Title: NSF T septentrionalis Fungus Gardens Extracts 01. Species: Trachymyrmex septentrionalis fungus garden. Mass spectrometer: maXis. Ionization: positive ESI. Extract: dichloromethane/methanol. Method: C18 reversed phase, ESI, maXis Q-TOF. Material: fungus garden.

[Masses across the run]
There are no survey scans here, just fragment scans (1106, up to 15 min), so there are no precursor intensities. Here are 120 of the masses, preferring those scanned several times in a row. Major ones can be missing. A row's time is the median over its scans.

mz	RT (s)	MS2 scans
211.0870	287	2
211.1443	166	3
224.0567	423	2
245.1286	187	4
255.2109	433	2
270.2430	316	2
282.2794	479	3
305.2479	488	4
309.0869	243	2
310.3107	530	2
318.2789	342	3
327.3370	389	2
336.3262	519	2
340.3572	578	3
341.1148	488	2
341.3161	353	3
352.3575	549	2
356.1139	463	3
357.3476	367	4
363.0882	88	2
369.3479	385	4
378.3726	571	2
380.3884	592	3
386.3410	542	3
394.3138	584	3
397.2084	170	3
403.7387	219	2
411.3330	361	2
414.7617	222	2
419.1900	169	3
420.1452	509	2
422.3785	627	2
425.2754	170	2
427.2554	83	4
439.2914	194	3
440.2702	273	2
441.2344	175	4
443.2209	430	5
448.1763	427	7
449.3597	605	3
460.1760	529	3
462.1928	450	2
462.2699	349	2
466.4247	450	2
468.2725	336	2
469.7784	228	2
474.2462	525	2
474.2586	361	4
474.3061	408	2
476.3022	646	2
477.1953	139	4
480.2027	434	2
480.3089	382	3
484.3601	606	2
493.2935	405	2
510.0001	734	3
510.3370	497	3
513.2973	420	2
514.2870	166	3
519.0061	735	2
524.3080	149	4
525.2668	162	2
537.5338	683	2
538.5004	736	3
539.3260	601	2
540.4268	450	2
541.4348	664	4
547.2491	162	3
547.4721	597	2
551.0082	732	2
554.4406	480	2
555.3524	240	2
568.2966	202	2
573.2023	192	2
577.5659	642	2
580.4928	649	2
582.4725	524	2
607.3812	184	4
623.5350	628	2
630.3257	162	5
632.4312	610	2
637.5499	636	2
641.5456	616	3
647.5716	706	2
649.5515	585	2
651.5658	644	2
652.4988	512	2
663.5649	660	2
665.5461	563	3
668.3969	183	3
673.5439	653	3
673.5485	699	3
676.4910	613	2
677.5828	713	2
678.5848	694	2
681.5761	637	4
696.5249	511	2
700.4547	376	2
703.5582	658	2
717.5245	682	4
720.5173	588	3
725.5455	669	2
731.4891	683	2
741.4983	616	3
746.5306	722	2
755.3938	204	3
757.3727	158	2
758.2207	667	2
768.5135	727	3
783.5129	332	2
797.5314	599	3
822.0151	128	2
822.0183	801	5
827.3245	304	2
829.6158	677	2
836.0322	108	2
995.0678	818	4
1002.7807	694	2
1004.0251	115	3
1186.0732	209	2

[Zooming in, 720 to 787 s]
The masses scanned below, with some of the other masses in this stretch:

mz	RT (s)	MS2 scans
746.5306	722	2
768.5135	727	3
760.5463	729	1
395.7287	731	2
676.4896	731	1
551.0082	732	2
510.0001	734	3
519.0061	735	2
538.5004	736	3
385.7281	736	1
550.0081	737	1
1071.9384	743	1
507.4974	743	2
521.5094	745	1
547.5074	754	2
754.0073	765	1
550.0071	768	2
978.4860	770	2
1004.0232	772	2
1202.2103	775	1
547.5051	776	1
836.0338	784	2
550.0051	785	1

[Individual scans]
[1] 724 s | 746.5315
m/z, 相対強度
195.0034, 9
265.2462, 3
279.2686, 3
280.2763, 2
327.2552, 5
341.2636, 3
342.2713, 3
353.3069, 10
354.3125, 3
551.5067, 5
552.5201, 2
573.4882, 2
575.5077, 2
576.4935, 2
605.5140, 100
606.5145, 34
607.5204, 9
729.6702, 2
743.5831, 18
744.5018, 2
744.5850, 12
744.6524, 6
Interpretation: Likely formula C40H76NO9P ([M+H]+, ion C40H77NO9P+).
Assigned peaks: 353.3069 C25H39N+•; 605.5140 C38H69O5+

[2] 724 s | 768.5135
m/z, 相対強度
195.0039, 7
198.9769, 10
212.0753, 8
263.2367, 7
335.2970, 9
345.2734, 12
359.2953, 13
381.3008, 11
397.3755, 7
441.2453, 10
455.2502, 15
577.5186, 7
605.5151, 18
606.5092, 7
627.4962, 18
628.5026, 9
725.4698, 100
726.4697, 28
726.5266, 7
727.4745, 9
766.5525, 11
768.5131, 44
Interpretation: Elutes with scan 1, and the two masses fit one molecule, C40H76NO9P, as [M+H]+ there and [M+Na]+ here. That would make the ion C40H76NNaO9P+.
Assigned peaks: 198.9769 C5H5NaO5P+; 263.2367 C18H31O+; 359.2953 C24H39O2+; 381.3008 C23H41O4+; 605.5151 C38H69O5+; 628.5026 C34H72NNaO5P+; 725.4698 C38H71NaO9P+ (loss of C2H5N); 726.4697 C37H70NNaO9P+ (loss of C3H6); 768.5131 C40H76NNaO9P+ (precursor)

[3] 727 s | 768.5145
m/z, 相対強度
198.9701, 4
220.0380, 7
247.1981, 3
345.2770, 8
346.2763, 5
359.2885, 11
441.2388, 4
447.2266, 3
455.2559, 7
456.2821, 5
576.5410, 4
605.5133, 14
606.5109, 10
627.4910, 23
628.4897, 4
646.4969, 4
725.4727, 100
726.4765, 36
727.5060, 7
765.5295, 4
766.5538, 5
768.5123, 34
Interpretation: Elutes with scan 1, and the two masses fit one molecule, C40H76NO9P, as [M+H]+ there and [M+Na]+ here. The ion is then C40H76NNaO9P+.
Assigned peaks: 455.2559 C24H40O6P+; 725.4727 C38H71NaO9P+ (loss of C2H5N); 768.5123 C40H76NNaO9P+ (precursor)

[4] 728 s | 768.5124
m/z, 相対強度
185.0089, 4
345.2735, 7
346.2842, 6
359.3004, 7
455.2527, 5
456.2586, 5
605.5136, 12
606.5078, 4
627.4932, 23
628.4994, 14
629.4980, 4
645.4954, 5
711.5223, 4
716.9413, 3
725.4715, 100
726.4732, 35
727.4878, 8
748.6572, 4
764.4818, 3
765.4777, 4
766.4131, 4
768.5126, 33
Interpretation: Appears at about the same time as scan 1, and together they fit one molecule, C40H76NO9P, as [M+H]+ there and [M+Na]+ here. So this ion is probably C40H76NNaO9P+.
Assigned peaks: 455.2527 C22H41NaO6P+; 627.4932 C38H68NaO5+; 725.4715 C38H71NaO9P+ (loss of C2H5N); 768.5126 C40H76NNaO9P+ (precursor)

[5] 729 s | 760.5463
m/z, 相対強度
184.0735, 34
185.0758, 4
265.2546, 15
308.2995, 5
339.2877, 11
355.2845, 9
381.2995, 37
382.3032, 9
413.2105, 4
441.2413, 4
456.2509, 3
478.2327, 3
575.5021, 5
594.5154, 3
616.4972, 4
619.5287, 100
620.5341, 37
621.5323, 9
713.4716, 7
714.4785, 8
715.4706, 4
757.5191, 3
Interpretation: Composition C41H79NO9P+; not identified further. Class: Glycerophospholipids.
Assigned peaks: 184.0735 C5H15NO4P+; 339.2877 C21H39O3+; 355.2845 C21H39O4+; 381.2995 C23H41O4+; 575.5021 C37H67O4+; 619.5287 C39H71O5+

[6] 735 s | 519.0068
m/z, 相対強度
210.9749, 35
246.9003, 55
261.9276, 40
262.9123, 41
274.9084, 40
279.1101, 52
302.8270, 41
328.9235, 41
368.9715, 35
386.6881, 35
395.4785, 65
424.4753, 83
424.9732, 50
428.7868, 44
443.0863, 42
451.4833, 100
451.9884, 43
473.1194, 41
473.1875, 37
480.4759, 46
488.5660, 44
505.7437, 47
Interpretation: Reads as inorganic or metal-containing ion.

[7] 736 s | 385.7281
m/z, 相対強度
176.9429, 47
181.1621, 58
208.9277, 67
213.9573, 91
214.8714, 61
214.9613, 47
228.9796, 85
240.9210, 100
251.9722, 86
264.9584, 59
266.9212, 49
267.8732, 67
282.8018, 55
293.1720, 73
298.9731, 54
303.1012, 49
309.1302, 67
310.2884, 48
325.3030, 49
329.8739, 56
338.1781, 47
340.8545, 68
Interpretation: Reads as inorganic or metal-containing ion.

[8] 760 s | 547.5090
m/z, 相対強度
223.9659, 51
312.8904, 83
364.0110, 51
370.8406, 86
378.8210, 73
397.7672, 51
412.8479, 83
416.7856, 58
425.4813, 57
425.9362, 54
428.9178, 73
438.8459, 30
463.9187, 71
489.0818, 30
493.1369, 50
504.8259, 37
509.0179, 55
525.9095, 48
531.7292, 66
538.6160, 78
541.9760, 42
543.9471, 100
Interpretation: Reads as inorganic or metal-containing ion.

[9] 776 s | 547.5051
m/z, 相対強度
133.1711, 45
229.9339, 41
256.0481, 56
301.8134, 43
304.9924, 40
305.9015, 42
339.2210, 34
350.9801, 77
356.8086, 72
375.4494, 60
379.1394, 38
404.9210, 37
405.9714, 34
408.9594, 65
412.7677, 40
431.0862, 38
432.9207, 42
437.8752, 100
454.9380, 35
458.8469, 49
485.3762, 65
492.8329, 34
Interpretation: Reads as inorganic or metal-containing ion.

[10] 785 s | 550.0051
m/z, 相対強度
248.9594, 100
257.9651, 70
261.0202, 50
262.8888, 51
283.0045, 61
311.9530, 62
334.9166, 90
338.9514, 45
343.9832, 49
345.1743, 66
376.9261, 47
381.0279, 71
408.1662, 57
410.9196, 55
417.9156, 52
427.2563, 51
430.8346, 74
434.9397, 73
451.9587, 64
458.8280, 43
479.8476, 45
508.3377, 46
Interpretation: Reads as inorganic or metal-containing ion.

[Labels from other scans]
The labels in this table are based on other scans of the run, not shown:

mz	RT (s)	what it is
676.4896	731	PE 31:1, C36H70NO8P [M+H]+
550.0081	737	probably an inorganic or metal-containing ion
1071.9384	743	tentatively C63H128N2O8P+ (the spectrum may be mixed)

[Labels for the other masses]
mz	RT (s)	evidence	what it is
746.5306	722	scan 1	probably C40H76NO9P [M+H]+
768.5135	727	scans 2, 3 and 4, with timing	probably [M+Na]+ of the molecule that gives 746.5306 (C40H76NO9P)
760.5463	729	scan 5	C41H79NO9P+
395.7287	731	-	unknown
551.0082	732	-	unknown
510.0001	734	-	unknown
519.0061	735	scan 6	probably an inorganic or metal-containing ion
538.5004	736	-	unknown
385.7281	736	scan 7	probably an inorganic or metal-containing ion
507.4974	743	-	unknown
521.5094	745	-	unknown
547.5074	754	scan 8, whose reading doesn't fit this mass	unknown
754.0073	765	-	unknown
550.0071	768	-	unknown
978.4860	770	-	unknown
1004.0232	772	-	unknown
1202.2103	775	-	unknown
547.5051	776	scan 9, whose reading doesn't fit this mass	unknown
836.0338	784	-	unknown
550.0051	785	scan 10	probably an inorganic or metal-containing ion

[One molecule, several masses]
- At 722 s, 2 masses probably come from one molecule, C40H76NO9P: 746.5306 [M+H]+ and 768.5135 [M+Na]+.